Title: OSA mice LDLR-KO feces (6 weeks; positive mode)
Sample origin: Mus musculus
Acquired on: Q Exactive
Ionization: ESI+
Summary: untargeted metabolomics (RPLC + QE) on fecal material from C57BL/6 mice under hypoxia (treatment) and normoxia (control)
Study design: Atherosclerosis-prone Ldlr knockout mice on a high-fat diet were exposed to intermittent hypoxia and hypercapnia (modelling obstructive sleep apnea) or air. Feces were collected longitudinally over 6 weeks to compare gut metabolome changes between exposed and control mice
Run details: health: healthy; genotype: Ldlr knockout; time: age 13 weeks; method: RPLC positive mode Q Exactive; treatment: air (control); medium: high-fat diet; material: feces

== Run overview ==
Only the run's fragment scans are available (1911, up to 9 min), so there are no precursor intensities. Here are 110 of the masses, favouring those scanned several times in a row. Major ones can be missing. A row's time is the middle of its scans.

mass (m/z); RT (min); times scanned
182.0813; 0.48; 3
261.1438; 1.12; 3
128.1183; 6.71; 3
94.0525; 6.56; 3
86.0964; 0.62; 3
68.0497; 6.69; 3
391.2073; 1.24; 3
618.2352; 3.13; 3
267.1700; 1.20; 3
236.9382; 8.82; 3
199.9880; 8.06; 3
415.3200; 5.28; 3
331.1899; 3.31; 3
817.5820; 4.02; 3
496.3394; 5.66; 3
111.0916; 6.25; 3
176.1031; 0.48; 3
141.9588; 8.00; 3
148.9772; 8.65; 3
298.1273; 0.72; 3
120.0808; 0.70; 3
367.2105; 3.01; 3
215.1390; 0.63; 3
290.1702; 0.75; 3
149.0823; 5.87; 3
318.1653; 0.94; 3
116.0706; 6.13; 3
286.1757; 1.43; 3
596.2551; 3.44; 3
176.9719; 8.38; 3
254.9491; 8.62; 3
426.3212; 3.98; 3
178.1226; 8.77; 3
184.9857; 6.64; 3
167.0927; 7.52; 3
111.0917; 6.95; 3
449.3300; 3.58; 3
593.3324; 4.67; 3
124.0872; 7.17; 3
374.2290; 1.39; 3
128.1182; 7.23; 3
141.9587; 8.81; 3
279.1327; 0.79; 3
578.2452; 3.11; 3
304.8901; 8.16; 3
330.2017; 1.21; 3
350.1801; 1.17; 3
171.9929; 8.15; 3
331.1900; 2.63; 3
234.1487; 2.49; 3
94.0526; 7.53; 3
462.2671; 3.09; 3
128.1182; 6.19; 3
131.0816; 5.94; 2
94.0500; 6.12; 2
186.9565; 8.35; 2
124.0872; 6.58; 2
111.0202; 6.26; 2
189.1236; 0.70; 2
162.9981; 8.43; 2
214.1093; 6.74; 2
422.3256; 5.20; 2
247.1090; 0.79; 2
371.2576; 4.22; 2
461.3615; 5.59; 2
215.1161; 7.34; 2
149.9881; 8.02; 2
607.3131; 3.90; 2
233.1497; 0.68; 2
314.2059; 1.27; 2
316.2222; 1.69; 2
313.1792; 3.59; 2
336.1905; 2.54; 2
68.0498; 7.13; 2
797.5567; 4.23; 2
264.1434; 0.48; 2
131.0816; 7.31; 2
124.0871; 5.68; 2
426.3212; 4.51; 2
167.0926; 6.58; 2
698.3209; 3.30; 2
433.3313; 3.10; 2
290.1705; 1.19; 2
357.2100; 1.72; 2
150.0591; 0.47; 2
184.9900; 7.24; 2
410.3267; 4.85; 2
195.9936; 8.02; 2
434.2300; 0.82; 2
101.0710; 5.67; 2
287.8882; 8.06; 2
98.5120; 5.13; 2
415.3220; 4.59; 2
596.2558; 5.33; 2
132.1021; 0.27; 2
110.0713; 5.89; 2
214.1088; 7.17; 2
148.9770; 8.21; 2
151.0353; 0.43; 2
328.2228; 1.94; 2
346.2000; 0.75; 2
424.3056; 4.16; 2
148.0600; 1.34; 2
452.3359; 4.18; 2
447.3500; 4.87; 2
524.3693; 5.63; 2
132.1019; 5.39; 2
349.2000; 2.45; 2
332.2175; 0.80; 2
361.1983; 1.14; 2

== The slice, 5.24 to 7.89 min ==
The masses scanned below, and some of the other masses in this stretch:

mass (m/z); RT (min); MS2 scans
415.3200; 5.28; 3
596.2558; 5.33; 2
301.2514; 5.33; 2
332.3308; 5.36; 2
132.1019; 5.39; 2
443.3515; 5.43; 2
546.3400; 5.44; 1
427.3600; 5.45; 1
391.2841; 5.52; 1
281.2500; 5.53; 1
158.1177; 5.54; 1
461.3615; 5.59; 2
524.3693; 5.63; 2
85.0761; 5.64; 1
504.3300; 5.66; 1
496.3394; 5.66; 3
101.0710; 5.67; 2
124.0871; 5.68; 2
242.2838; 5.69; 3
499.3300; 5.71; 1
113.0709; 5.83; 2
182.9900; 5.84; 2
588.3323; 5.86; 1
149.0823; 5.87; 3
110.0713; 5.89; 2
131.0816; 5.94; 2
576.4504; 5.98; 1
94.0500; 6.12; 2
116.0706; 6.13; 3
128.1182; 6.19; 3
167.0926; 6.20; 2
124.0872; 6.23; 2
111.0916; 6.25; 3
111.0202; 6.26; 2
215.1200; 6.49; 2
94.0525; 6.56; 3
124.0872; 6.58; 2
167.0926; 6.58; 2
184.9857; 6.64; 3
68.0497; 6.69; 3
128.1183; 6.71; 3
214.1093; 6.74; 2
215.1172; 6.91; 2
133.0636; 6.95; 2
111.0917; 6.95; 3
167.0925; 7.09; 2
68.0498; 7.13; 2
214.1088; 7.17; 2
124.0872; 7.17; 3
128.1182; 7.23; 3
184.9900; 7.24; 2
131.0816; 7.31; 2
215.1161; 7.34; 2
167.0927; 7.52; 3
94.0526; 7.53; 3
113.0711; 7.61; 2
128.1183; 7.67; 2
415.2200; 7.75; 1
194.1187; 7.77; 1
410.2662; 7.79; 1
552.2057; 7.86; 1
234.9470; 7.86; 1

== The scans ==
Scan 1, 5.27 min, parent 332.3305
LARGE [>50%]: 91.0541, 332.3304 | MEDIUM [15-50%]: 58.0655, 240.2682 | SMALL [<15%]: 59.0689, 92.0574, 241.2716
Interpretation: Benzyl-dimethyl-tetradecylammonium, CCCCCCCCCCCCCC[N+](C)(C)Cc1ccccc1 or a close isomer (C23H42N, [M]+). Estimated probability 0.97. Class: Benzene and substituted derivatives.
Peak assignments:
m/z 332.3304 C23H42N+ precursor
m/z 240.2682 C16H34N+ (C7H8 lost)
m/z 91.0541 C7H7+
m/z 58.0655 C3H8N+

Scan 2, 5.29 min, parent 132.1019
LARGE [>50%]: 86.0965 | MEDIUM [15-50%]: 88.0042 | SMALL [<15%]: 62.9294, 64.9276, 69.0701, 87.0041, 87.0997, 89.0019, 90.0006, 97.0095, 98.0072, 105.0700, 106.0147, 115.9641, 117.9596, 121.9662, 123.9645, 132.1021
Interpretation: Ion C6H14NO2+, likely [M+H]+ of C6H13NO2; structure open. Estimated probability 0.98. Class: Carboxylic acids and derivatives.
Possible structures for C6H13NO2 [M+H]+ (probability):
0.13 Leucine, CC(C)CC(N)C(=O)O
0.06 Isoleucine, CCC(C)C(N)C(=O)O
0.04 Norleucine, CCCCC(N)C(=O)O
0.77 not listed
Peak assignments:
m/z 132.1021 C6H14NO2+ precursor
m/z 86.0965 C5H12N+ (CH2O2 lost)
m/z 69.0701 C5H9+ (CH5NO2 lost)

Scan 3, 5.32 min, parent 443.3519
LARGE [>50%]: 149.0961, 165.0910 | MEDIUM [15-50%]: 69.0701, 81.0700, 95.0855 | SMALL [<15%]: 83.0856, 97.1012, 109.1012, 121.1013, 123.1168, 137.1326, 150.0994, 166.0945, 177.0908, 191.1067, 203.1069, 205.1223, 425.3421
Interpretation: The ion is C29H47O3+. Estimated probability 0.99. Class: Prenol lipids.
Peak assignments:
m/z 425.3421 C29H45O2+ (H2O lost)
m/z 205.1223 C13H17O2+
m/z 203.1069 C13H15O2+
m/z 191.1067 C12H15O2+
m/z 177.0908 C11H13O2+
m/z 165.0910 C10H13O2+
m/z 149.0961 C10H13O+
m/z 137.1326 C10H17+
m/z 123.1168 C9H15+
m/z 121.1013 C9H13+
m/z 109.1012 C8H13+
m/z 97.1012 C7H13+
m/z 95.0855 C7H11+
m/z 83.0856 C6H11+
m/z 81.0700 C6H9+
m/z 69.0701 C5H9+

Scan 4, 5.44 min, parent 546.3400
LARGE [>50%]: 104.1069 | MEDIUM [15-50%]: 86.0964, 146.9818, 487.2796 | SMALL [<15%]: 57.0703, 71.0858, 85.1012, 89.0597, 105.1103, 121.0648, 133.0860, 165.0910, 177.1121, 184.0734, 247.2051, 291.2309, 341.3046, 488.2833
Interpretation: Fragments with one fitting formula: 104.1069 C5H14NO+, 89.0597 C4H9O2+, 86.0964 C5H12N+, 71.0858 C5H11+. Commonly read as 104.1069 (choline), though other structures fit.

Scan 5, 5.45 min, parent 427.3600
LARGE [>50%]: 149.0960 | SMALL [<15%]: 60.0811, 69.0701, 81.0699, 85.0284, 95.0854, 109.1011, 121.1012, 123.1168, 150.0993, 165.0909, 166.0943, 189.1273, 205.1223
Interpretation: The ion is C29H47O2+. Estimated probability 0.99. Class: Prenol lipids.
Possible structures for C29H46O2 [M+H]+ (probability):
0.40 CC(C)=CCCC(C)=CCCC(C)CCCC1(C)CCc2c(C)c(O)c(C)c(C)c2O1
0.14 CC(C)=CCCC(C)=CCCC(C)=CCCC(C)CCc1c(C)c(O)c(C)c(C)c1O
0.46 not listed
Peak assignments:
m/z 165.0909 C10H13O2+
m/z 149.0960 C10H13O+
m/z 85.0284 C4H5O2+

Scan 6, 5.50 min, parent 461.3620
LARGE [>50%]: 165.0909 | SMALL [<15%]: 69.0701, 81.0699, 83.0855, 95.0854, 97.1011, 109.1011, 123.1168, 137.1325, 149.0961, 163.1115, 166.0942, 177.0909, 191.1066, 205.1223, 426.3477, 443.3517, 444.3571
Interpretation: The ion is C29H49O4+. Estimated probability 1.00. Class: Prenol lipids.
Peak assignments:
m/z 443.3517 C29H47O3+ (H2O lost)
m/z 205.1223 C13H17O2+
m/z 191.1066 C12H15O2+
m/z 177.0909 C11H13O2+
m/z 165.0909 C10H13O2+
m/z 163.1115 C11H15O+
m/z 149.0961 C10H13O+
m/z 123.1168 C9H15+
m/z 109.1011 C8H13+
m/z 95.0854 C7H11+
m/z 81.0699 C6H9+
m/z 69.0701 C5H9+

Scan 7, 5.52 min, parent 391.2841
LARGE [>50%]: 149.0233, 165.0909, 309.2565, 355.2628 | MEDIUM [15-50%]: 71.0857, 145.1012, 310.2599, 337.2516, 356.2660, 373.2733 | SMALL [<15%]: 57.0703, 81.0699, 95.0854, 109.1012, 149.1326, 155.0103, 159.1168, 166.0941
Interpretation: Tentative composition C24H39O4+. Estimated probability 0.59.
Possible structures for C24H38O4 [M+H]+ (probability):
0.11 9'-Carboxy-alpha-chromanol, Cc1c(C)c2c(c(C)c1O)CCC(C)(CCCC(C)CCCC(C)C(=O)O)O2
0.07 Apocholic acid, CC(CCC(=O)O)C1CCC2=C3CCC4CC(O)CCC4(C)C3CC(O)C21C
0.82 not listed
Peak assignments:
m/z 373.2733 C24H37O3+ (H2O lost)
m/z 355.2628 C24H35O2+ (2 H2O lost)
m/z 337.2516 C24H33O+ (3 H2O lost)
m/z 309.2565 C23H33+
m/z 165.0909 C10H13O2+
m/z 159.1168 C12H15+
m/z 149.1326 C11H17+
m/z 149.0233 C8H5O3+
m/z 145.1012 C11H13+
m/z 109.1012 C8H13+
m/z 95.0854 C7H11+
m/z 81.0699 C6H9+
m/z 71.0857 C5H11+
m/z 57.0703 C4H9+

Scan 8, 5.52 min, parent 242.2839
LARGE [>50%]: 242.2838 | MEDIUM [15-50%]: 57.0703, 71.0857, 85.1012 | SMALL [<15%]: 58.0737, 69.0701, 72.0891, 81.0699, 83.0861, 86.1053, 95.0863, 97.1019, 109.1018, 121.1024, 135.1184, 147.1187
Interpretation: The ion is C16H36N+. Estimated probability 1.00. Class: Organonitrogen compounds.
Peak assignments:
m/z 242.2838 C16H36N+ precursor
m/z 85.1012 C6H13+
m/z 71.0857 C5H11+
m/z 57.0703 C4H9+

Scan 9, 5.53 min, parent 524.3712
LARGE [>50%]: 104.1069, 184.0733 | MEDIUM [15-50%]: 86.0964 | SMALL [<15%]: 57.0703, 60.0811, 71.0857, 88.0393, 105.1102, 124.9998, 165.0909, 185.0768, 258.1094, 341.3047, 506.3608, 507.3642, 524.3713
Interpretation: LPC 18:0, C26H54NO7P, [M+H]+; lysophosphatidylcholine by its class-specific fragments.
Peak assignments:
m/z 524.3713 C26H55NO7P+ precursor
m/z 184.0733 C5H15NO4P+
m/z 124.9998 C2H6O4P+
m/z 104.1069 C5H14NO+
m/z 86.0964 C5H12N+
m/z 60.0811 C3H10N+

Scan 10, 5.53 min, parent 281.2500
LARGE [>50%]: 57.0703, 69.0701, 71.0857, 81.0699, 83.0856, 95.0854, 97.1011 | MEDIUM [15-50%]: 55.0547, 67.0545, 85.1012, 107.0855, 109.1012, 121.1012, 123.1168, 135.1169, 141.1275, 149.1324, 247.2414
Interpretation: Fragments with one fitting formula: 81.0699 C6H9+, 71.0857 C5H11+, 69.0701 C5H9+, 67.0545 C5H7+, 57.0703 C4H9+, 55.0547 C4H7+.

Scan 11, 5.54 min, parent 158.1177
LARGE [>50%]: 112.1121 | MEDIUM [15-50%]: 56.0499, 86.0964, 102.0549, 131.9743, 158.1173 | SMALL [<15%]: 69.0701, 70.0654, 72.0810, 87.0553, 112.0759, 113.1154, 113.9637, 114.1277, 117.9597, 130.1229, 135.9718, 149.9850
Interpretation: The ion is C8H16NO2+. Estimated probability 0.99.
Peak assignments:
m/z 158.1173 C8H16NO2+ precursor
m/z 130.1229 C7H16NO+ (CO lost)
m/z 114.1277 C7H16N+ (CO2 lost)
m/z 112.1121 C7H14N+ (CH2O2 lost)
m/z 102.0549 C4H8NO2+ (C4H8 lost)
m/z 86.0964 C5H12N+ (C3H4O2 lost)
m/z 72.0810 C4H10N+ (C4H6O2 lost)
m/z 70.0654 C4H8N+ (C4H8O2 lost)
m/z 69.0701 C5H9+ (C3H7NO2 lost)
m/z 56.0499 C3H6N+

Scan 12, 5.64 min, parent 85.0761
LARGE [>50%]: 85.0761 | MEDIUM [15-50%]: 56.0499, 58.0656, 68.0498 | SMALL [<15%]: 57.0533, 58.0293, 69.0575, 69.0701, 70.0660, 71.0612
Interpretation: The ion is C4H9N2+. Estimated probability 0.92.
Peak assignments:
m/z 85.0761 C4H9N2+ precursor
m/z 71.0612 C3H7N2+ (CH2 lost)
m/z 68.0498 C4H6N+ (NH3 lost)
m/z 58.0656 C3H8N+ (HCN lost)
m/z 56.0499 C3H6N+ (CH3N lost)

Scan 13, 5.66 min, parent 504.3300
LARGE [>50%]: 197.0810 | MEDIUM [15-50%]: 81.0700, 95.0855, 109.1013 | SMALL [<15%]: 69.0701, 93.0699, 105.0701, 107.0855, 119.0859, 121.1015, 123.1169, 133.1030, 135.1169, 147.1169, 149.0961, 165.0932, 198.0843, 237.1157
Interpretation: Ion C29H46NO6+, likely [M+NH4]+ of C29H42O6; structure open. Estimated probability 0.87.
Peak assignments:
m/z 197.0810 C10H13O4+
m/z 149.0961 C10H13O+
m/z 147.1169 C11H15+
m/z 135.1169 C10H15+
m/z 123.1169 C9H15+
m/z 121.1015 C9H13+
m/z 119.0859 C9H11+
m/z 109.1013 C8H13+
m/z 107.0855 C8H11+
m/z 105.0701 C8H9+
m/z 95.0855 C7H11+
m/z 93.0699 C7H9+
m/z 81.0700 C6H9+
m/z 69.0701 C5H9+

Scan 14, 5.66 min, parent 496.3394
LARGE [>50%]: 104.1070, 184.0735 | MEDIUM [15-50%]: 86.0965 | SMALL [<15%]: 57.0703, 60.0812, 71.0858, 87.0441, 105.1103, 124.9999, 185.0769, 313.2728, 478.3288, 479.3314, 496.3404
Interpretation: Level 3: LPC 16:0 | C24H50NO7P | [M+H]+. The spectrum gives chain length, not branching or attachment site.
Peak assignments:
m/z 496.3404 C24H51NO7P+ precursor
m/z 478.3288 C24H49NO6P+ (H2O lost)
m/z 184.0735 C5H15NO4P+
m/z 124.9999 C2H6O4P+
m/z 104.1070 C5H14NO+
m/z 86.0965 C5H12N+
m/z 60.0812 C3H10N+

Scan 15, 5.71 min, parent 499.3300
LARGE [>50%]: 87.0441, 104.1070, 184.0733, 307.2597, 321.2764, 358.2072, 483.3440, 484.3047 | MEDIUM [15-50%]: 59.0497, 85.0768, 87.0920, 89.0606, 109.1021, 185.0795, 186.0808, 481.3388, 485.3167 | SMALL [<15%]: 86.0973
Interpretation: Fragments with one fitting formula: 109.1021 C8H13+, 104.1070 C5H14NO+, 89.0606 C4H9O2+, 87.0920 C4H11N2+, 87.0441 C4H7O2+, 86.0973 C5H12N+, 85.0768 C4H9N2+, 59.0497 C3H7O+. Commonly read as 104.1070 (choline), 89.0606 (polyethylene glycol unit), though other structures fit.

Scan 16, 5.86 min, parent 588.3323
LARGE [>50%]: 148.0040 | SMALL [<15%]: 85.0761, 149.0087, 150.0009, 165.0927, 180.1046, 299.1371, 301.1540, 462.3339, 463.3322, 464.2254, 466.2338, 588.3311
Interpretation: Tentative composition C31H51NNaO6S+. This ion alone may not settle the call. Estimated probability 0.71.
Peak assignments:
m/z 588.3311 C31H51NNaO6S+ precursor
m/z 466.2338 C23H39NaO6S+•

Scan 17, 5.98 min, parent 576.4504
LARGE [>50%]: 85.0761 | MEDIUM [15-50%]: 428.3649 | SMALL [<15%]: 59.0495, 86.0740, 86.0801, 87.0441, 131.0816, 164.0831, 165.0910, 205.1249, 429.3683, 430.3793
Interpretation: Fragments with one fitting formula: 87.0441 C4H7O2+, 85.0761 C4H9N2+.

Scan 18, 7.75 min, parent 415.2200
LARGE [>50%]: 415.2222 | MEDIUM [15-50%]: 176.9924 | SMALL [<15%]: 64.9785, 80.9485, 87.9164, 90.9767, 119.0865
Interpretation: [M+Na]+ of C19H37O6P; a weak lead is CPA(16:0/0:0), CCCCCCCCCCCCCCCC(=O)OCC1COP(=O)(O)O1 or something close to it. Estimated probability 0.69.
Peak assignments:
m/z 415.2222 C19H37NaO6P+ precursor
m/z 176.9924 C3H7NaO5P+
m/z 119.0865 C9H11+

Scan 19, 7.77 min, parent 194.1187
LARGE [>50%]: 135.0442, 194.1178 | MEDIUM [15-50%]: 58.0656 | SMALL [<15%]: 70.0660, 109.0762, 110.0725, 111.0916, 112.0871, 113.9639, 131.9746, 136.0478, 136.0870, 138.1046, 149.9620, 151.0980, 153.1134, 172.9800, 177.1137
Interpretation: Tentative composition C11H16NO2+. Estimated probability 0.80.
Peak assignments:
m/z 194.1178 C11H16NO2+ precursor
m/z 136.0870 C9H12O+•
m/z 135.0442 C8H7O2+ (C3H9N lost)
m/z 70.0660 C4H8N+
m/z 58.0656 C3H8N+

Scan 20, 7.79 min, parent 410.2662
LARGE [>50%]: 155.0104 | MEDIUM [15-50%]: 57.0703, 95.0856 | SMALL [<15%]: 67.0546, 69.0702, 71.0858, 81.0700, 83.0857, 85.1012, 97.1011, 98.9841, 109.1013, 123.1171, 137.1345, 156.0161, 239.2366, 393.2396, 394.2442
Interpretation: Appears at about the same time as scan 18, and the two masses fit one molecule, C19H37O6P, as [M+Na]+ there and [M+NH4]+ here. [M+NH4]+ of C19H37O6P; probably CPA(16:0/0:0), CCCCCCCCCCCCCCCC(=O)OCC1COP(=O)(O)O1 or a near isomer. Estimated probability 0.70. Class: Glycerophospholipids.
Peak assignments:
m/z 393.2396 C19H38O6P+ (NH3 lost)
m/z 239.2366 C16H31O+
m/z 155.0104 C3H8O5P+
m/z 123.1171 C9H15+
m/z 109.1013 C8H13+
m/z 98.9841 H4O4P+
m/z 97.1011 C7H13+
m/z 95.0856 C7H11+
m/z 85.1012 C6H13+
m/z 83.0857 C6H11+
m/z 81.0700 C6H9+
m/z 71.0858 C5H11+
m/z 57.0703 C4H9+

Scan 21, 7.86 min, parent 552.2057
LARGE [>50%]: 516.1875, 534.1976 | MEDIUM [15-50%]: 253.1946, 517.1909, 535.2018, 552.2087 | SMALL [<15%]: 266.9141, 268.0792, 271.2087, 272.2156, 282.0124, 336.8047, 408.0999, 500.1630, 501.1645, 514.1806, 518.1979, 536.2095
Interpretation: Mass differences fit H2O to 534.1976, 2 H2O to 516.1875.

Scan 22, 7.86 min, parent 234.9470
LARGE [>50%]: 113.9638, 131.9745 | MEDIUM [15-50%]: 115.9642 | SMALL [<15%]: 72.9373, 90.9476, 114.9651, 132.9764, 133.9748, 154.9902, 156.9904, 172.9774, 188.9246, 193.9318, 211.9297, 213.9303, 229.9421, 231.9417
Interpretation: Likely inorganic or metal-containing ion. Estimated probability 0.80.

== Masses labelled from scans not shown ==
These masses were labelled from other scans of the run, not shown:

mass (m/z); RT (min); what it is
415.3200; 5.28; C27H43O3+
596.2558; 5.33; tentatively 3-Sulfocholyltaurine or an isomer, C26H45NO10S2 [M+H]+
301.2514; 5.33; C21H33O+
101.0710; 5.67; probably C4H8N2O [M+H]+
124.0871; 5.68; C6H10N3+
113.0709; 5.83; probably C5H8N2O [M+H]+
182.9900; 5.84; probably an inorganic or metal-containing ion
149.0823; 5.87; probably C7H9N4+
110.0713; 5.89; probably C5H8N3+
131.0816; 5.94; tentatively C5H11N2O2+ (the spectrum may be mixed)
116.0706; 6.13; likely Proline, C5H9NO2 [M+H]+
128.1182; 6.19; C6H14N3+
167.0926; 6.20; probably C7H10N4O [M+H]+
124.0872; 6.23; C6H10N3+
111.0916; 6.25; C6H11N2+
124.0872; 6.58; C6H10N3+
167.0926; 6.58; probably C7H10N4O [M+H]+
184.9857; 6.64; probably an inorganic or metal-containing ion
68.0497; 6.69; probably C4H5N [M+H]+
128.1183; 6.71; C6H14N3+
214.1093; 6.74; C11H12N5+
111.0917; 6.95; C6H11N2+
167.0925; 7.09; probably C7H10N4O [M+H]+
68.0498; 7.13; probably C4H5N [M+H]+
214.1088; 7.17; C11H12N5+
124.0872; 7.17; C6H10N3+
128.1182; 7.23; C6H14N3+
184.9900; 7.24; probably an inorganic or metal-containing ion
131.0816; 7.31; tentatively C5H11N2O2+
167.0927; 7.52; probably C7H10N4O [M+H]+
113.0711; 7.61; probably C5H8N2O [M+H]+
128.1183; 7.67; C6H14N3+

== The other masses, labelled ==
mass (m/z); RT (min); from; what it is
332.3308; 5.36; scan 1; Benzyl-dimethyl-tetradecylammonium or an isomer, C23H42N [M]+, usually a lab contaminant
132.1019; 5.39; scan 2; probably C6H13NO2 [M+H]+
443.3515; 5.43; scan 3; C29H47O3+
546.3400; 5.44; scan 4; unknown
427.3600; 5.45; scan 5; C29H47O2+
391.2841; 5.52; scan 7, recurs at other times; tentatively C24H39O4+ (perhaps background, or a peak's tail)
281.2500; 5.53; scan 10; unknown
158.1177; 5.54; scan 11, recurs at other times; C8H16NO2+ (perhaps background, or a peak's tail)
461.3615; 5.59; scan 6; C29H49O4+
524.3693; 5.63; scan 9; LPC 18:0, C26H54NO7P [M+H]+
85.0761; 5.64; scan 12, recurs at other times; C4H9N2+ (perhaps background, or a peak's tail)
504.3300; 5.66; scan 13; probably C29H42O6 [M+NH4]+
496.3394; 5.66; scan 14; LPC 16:0, C24H50NO7P [M+H]+
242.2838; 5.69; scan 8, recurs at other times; C16H36N+ (perhaps background, or a peak's tail)
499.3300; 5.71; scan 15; unknown
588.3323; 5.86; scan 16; tentatively C31H51NNaO6S+
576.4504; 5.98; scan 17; unknown
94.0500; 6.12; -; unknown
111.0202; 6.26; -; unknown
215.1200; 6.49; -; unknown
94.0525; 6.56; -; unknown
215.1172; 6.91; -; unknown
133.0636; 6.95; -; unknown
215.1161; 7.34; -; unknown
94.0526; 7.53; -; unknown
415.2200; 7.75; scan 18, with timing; probably [M+Na]+ of the molecule that gives 410.2662 (likely CPA(16:0/0:0) or an isomer)
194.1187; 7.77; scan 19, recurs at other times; tentatively C11H16NO2+ (perhaps background, or a peak's tail)
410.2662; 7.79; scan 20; likely CPA(16:0/0:0) or an isomer, C19H37O6P [M+NH4]+
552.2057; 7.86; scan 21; unknown
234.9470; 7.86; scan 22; probably an inorganic or metal-containing ion

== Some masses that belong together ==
- At 7.79 min, 2 masses probably come from one molecule, likely CPA(16:0/0:0) or an isomer (C19H37O6P): 410.2662 [M+NH4]+ and 415.2200 [M+Na]+.